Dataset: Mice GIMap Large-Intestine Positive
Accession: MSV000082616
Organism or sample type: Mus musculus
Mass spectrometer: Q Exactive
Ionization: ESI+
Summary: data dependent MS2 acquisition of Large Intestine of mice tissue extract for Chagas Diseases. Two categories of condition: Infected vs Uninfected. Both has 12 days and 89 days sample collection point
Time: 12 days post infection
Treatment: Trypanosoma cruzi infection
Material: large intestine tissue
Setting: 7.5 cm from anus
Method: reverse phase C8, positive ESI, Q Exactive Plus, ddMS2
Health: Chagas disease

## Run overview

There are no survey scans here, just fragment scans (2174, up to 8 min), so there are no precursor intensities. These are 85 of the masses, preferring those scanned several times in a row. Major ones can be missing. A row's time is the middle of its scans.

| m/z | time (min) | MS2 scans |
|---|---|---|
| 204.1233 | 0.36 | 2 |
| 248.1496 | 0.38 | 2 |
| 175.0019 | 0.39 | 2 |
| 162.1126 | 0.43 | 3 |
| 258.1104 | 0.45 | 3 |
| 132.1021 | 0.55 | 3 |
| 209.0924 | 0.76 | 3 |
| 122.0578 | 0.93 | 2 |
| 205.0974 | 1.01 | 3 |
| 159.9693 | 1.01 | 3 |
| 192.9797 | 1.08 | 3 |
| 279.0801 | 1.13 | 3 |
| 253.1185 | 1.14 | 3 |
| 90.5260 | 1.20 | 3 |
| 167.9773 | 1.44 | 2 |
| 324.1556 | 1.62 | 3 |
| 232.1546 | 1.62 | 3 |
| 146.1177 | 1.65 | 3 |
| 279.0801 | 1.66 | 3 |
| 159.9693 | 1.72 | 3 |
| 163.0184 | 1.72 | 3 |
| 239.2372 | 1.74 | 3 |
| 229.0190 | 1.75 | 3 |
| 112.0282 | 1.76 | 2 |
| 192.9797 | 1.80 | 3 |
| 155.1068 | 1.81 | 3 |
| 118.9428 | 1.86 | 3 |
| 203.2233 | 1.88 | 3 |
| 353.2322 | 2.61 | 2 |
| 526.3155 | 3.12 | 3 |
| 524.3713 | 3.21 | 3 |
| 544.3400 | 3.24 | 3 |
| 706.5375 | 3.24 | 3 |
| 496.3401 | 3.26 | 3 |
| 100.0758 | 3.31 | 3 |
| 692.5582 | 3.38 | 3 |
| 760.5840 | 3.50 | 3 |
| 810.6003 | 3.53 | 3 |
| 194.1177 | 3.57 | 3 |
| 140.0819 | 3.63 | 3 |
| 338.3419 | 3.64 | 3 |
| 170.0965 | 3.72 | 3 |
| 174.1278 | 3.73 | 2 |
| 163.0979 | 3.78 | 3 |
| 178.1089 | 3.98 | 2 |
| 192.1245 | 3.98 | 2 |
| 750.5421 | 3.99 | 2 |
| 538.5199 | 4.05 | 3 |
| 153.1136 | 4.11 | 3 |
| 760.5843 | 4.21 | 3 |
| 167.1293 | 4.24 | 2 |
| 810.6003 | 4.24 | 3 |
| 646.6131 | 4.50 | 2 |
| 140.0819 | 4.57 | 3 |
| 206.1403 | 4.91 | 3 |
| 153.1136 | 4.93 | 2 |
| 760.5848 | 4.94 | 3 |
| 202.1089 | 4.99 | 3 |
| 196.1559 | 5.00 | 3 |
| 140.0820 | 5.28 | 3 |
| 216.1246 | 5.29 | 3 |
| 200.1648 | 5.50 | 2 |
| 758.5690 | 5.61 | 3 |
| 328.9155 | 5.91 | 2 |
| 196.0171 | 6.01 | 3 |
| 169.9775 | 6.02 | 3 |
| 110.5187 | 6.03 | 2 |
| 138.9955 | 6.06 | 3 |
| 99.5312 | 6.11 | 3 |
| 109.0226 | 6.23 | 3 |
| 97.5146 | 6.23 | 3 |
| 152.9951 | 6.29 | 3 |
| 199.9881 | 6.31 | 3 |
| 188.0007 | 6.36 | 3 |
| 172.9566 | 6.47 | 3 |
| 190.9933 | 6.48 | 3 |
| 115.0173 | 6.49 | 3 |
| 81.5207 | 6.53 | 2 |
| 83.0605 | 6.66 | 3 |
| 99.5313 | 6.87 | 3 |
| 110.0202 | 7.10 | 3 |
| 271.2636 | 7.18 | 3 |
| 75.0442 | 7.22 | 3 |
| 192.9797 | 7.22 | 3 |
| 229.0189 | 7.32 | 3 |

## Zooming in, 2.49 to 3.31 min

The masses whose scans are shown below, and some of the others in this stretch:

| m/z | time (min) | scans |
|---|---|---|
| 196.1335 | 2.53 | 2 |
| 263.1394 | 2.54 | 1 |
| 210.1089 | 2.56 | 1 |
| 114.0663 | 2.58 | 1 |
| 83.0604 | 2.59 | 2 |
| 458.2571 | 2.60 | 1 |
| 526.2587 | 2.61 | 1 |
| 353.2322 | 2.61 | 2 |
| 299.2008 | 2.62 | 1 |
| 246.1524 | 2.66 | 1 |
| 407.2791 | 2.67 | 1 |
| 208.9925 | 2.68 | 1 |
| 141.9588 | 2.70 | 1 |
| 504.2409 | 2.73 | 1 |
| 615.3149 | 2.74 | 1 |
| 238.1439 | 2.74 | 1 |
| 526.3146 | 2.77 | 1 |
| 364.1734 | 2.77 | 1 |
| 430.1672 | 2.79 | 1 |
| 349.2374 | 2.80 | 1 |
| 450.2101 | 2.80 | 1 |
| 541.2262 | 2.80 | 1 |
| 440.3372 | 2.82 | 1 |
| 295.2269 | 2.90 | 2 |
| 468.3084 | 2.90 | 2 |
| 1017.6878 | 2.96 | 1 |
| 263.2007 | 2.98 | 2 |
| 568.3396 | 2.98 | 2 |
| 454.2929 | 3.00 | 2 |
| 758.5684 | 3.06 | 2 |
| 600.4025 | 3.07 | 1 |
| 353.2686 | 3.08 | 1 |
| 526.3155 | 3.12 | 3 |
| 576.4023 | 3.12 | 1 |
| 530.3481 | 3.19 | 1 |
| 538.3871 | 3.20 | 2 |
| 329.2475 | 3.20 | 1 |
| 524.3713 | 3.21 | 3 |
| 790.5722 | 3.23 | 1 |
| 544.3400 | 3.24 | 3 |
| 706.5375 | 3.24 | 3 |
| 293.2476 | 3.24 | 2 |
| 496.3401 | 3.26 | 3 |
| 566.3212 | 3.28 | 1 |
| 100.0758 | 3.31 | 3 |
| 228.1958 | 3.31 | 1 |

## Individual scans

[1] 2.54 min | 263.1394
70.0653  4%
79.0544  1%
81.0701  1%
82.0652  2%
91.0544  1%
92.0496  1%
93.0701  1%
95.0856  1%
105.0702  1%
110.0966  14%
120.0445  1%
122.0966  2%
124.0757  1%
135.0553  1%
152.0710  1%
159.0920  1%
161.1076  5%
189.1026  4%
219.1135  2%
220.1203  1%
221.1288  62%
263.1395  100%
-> Likely formula C14H18N2O3 ([M+H]+, ion C14H19N2O3+).
Peak assignments: 70.0653: C4H8N+; 110.0966: C7H12N+; 161.1076: C10H13N2+; 189.1026: C11H13N2O+ (loss of C3H6O2); 221.1288: C12H17N2O2+ (loss of C2H2O); 263.1395: C14H19N2O3+ precursor

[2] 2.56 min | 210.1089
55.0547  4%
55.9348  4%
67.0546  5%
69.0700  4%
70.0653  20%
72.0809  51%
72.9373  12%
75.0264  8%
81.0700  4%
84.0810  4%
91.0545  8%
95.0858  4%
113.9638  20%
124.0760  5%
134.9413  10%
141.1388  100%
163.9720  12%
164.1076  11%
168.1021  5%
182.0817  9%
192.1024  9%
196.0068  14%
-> Low-mass fragments fit 72.0809 C4H10N+, 70.0653 C4H8N+. Commonly read as 70.0653 (proline immonium), though other structures fit. Formula: undetermined. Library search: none.

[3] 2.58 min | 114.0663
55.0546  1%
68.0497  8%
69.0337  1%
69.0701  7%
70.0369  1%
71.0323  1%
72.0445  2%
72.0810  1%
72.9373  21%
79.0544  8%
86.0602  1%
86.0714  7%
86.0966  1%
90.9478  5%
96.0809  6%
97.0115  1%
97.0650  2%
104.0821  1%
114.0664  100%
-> Composition C4H8N3O+; not identified further.

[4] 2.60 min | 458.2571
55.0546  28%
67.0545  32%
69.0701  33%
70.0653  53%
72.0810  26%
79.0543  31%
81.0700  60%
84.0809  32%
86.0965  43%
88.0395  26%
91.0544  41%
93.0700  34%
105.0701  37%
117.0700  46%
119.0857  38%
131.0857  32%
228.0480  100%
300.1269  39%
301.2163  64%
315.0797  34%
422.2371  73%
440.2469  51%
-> Tentative composition C23H40NO6S+.
Peak assignments: 55.0546: C4H7+; 67.0545: C5H7+; 69.0701: C5H9+; 70.0653: C4H8N+; 72.0810: C4H10N+; 79.0543: C6H7+; 81.0700: C6H9+; 84.0809: C5H10N+; 86.0965: C5H12N+; 88.0395: C3H6NO2+; 91.0544: C7H7+; 93.0700: C7H9+; 105.0701: C8H9+; 117.0700: C9H9+; 119.0857: C9H11+; 131.0857: C10H11+; 228.0480: C13H10NOS+; 300.1269: C14H22NO4S+; 301.2163: C20H29O2+; 422.2371: C23H36NO4S+ (loss of 2 H2O); 440.2469: C23H38NO5S+ (loss of H2O)

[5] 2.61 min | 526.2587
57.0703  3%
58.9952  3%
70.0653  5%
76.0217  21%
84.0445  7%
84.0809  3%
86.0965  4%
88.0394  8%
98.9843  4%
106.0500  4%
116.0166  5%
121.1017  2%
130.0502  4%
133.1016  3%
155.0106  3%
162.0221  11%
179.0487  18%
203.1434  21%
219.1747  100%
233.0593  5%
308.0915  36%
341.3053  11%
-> Likely formula C25H39N3O7S ([M+H]+, ion C25H40N3O7S+).
Peak assignments: 70.0653: C4H8N+; 76.0217: C2H6NS+; 84.0445: C4H6NO+; 88.0394: C3H6NO2+; 116.0166: C4H6NOS+; 162.0221: C5H8NO3S+; 203.1434: C14H19O+; 219.1747: C15H23O+; 308.0915: C10H18N3O6S+

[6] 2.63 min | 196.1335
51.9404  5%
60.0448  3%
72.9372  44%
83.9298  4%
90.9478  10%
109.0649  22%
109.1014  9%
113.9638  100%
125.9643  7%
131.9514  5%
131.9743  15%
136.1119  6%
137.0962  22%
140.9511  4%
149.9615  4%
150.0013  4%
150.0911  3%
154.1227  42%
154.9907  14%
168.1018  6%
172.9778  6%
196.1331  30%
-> Tentative composition C11H18NO2+. Some main peaks are unassigned, so the spectrum may be mixed.

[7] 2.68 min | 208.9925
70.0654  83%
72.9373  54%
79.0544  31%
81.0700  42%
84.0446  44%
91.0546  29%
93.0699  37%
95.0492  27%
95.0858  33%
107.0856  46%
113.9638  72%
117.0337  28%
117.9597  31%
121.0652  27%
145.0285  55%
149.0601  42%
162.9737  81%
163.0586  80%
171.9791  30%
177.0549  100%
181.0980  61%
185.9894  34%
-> Formula: undetermined. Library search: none.

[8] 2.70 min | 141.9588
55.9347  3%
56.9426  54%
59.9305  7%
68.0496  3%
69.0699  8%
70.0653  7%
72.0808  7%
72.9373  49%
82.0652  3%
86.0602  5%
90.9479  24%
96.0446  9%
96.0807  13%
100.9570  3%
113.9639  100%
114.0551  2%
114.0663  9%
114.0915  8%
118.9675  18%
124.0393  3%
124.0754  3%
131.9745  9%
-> Probably not a sample metabolite as such: iron adduct ion, FeC3H4NO2+.

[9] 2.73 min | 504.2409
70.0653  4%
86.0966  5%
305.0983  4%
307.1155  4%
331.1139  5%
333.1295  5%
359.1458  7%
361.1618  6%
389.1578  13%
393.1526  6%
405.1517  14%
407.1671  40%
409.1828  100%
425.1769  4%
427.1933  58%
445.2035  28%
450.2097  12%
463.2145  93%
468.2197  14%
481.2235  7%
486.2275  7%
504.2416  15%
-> Losses from the precursor: 2 H2O to 468.2197, 3 H2O to 450.2097. Formula: undetermined. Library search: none.

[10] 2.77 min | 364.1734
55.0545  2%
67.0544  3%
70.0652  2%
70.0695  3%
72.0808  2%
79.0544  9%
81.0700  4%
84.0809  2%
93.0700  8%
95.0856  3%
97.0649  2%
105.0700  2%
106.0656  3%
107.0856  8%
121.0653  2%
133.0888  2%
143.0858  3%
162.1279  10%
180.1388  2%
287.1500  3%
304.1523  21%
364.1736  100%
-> Likely formula C17H27NO6 ([M+Na]+, ion C17H27NNaO6+).
Peak assignments: 55.0545: C4H7+; 67.0544: C5H7+; 70.0652: C4H8N+; 72.0808: C4H10N+; 79.0544: C6H7+; 81.0700: C6H9+; 84.0809: C5H10N+; 93.0700: C7H9+; 95.0856: C7H11+; 97.0649: C6H9O+; 105.0700: C8H9+; 106.0656: C7H8N+; 107.0856: C8H11+; 121.0653: C8H9O+; 133.0888: C9H11N+•; 143.0858: C11H11+; 162.1279: C11H16N+; 180.1388: C11H18NO+; 287.1500: C14H23O6+ (loss of C3H4NNa); 304.1523: C15H23NNaO4+ (loss of C2H4O2); 364.1736: C17H27NNaO6+ precursor

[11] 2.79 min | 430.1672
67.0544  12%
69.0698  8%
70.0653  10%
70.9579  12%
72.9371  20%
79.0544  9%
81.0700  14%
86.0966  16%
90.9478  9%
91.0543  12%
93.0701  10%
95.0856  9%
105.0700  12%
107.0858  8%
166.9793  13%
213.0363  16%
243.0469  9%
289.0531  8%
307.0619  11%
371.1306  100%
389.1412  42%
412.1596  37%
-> Low-mass fragments fit 107.0858 C8H11+, 105.0700 C8H9+, 95.0856 C7H11+, 93.0701 C7H9+, 91.0543 C7H7+, 86.0966 C5H12N+, 81.0700 C6H9+, 79.0544 C6H7+, 70.0653 C4H8N+, 69.0698 C5H9+, 67.0544 C5H7+. Commonly read as 86.0966 (leucine or isoleucine immonium), though other structures fit. Candidate ion formulas, none certain: C17H29NNaO10+, score 0.32. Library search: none.

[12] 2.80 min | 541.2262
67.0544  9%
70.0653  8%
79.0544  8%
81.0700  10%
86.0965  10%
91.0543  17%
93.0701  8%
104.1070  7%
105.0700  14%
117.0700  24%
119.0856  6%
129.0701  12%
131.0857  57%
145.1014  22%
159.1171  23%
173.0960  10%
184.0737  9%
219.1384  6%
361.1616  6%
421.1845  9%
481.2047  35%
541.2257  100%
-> Losses from the precursor: C2H4O2 to 481.2047, C6H12O6 to 361.1616. Low-mass fragments fit 159.1171 C12H15+, 145.1014 C11H13+, 131.0857 C10H11+, 129.0701 C10H9+, 119.0856 C9H11+, 117.0700 C9H9+, 105.0700 C8H9+, 104.1070 C5H14NO+, 93.0701 C7H9+, 91.0543 C7H7+, 86.0965 C5H12N+, 81.0700 C6H9+, 79.0544 C6H7+, 70.0653 C4H8N+, 67.0544 C5H7+. Commonly read as 91.0543 (benzyl or tropylium), though other structures fit. Formula: undetermined. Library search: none.

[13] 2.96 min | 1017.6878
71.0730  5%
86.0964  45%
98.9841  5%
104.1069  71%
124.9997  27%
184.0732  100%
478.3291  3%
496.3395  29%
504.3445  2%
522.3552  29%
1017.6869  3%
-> Low-mass fragments fit 104.1069 C5H14NO+, 86.0964 C5H12N+. Commonly read as 104.1069 (choline), though other structures fit. Formula: undetermined. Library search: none.

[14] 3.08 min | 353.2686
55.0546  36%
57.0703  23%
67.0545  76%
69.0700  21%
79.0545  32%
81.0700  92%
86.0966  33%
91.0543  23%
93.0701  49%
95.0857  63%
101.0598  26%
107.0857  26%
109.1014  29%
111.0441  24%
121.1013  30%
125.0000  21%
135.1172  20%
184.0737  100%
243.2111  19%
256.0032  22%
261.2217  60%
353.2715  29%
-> Low-mass fragments fit 135.1172 C10H15+, 121.1013 C9H13+, 111.0441 C6H7O2+, 109.1014 C8H13+, 107.0857 C8H11+, 101.0598 C5H9O2+, 95.0857 C7H11+, 93.0701 C7H9+, 91.0543 C7H7+, 86.0966 C5H12N+, 81.0700 C6H9+, 79.0545 C6H7+, 69.0700 C5H9+, 67.0545 C5H7+, 57.0703 C4H9+, 55.0546 C4H7+. Commonly read as 91.0543 (benzyl or tropylium), though other structures fit. Formula: undetermined. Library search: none.

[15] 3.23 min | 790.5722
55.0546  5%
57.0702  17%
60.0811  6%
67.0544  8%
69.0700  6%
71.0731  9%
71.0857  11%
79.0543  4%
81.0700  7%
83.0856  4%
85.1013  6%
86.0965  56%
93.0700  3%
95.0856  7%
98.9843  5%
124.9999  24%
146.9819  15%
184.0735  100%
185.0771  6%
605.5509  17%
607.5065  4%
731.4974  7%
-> Tentative composition C44H82NNaO7P+. Class: Glycerophospholipids.
Peak assignments: 55.0546: C4H7+; 57.0702: C4H9+; 60.0811: C3H10N+; 67.0544: C5H7+; 69.0700: C5H9+; 71.0857: C5H11+; 81.0700: C6H9+; 85.1013: C6H13+; 86.0965: C5H12N+; 95.0856: C7H11+; 146.9819: C2H5NaO4P+; 731.4974: C41H73NaO7P+ (loss of C3H9N)

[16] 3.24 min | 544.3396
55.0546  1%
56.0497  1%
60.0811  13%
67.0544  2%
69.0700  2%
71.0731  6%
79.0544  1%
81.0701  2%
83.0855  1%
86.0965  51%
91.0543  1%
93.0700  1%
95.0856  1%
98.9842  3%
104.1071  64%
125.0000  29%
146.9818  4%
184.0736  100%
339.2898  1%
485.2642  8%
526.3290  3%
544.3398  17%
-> Tentatively the lipid LPC 20:4 (C28H50NO7P, [M+H]+).
Peak assignments: 60.0811: C3H10N+; 86.0965: C5H12N+; 104.1071: C5H14NO+; 125.0000: C2H6O4P+; 184.0736: C5H15NO4P+; 544.3398: C28H51NO7P+ precursor

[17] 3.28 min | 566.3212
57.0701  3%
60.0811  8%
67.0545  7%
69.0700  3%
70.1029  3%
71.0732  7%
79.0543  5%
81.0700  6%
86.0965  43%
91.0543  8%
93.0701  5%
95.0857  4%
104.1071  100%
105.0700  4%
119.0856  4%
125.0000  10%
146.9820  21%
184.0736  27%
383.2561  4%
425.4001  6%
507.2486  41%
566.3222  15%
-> Elutes with scan 16, and together they fit one molecule, C28H50NO7P, as [M+H]+ there and [M+Na]+ here. Tentatively the lipid LPC 20:4 (C28H50NO7P, [M+Na]+).
Peak assignments: 60.0811: C3H10N+; 67.0545: C5H7+; 79.0543: C6H7+; 81.0700: C6H9+; 86.0965: C5H12N+; 91.0543: C7H7+; 93.0701: C7H9+; 95.0857: C7H11+; 104.1071: C5H14NO+; 146.9820: C2H5NaO4P+; 507.2486: C25H41NaO7P+ (loss of C3H9N); 566.3222: C28H50NNaO7P+ precursor

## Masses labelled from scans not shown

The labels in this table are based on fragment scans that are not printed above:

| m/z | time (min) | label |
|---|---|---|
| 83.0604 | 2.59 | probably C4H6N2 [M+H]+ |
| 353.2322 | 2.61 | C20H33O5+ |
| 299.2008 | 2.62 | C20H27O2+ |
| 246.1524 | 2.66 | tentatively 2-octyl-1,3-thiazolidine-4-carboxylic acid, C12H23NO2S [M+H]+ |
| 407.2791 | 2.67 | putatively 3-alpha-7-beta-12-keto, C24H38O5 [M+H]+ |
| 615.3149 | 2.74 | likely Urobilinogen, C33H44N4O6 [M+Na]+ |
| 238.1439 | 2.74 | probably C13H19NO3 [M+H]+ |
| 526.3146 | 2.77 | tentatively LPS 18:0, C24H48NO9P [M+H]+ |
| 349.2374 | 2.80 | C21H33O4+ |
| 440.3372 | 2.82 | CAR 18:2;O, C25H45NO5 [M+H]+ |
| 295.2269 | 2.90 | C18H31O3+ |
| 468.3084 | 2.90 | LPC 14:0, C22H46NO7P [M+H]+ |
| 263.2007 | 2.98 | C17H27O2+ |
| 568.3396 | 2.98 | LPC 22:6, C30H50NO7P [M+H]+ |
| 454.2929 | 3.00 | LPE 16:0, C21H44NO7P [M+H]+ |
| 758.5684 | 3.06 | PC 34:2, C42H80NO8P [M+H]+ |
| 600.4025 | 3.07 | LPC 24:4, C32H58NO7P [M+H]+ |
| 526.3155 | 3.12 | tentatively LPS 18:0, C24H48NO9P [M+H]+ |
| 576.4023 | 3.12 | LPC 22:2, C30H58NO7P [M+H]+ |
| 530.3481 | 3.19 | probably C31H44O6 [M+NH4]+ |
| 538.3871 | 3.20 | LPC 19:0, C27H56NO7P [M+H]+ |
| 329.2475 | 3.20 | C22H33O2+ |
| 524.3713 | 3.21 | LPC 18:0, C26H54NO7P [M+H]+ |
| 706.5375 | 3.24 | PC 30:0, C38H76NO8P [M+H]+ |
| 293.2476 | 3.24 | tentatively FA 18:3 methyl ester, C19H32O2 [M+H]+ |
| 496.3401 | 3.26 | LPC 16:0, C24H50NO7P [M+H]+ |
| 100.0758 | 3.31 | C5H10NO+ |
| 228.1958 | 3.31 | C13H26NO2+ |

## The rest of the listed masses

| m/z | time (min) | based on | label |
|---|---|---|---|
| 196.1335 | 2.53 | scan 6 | tentatively C11H18NO2+ (the spectrum may be mixed) |
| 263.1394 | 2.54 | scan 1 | probably C14H18N2O3 [M+H]+ |
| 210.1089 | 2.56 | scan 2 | no label |
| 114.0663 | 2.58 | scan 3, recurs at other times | probably C4H8N3O+ (perhaps background, or a peak's tail) |
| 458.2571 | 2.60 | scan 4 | tentatively C23H40NO6S+ |
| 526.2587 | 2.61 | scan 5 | probably C25H39N3O7S [M+H]+ |
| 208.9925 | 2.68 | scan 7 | no label |
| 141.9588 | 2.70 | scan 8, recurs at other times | probably an iron adduct ion (perhaps background, or a peak's tail) |
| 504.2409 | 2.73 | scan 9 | no label |
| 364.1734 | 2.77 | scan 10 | probably C17H27NO6 [M+Na]+ |
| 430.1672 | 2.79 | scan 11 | no label |
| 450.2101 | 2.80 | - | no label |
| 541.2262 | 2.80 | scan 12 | no label |
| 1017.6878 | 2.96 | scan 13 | no label |
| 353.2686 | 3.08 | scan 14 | no label |
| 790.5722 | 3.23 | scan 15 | tentatively C44H82NNaO7P+ |
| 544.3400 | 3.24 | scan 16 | tentatively LPC 20:4, C28H50NO7P [M+H]+ |
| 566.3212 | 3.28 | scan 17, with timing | probably [M+Na]+ of the molecule that gives 544.3400 (tentatively LPC 20:4) |

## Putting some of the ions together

- At 3.24 min, 2 masses probably come from one molecule, tentatively LPC 20:4 (C28H50NO7P): 544.3400 [M+H]+ and 566.3212 [M+Na]+.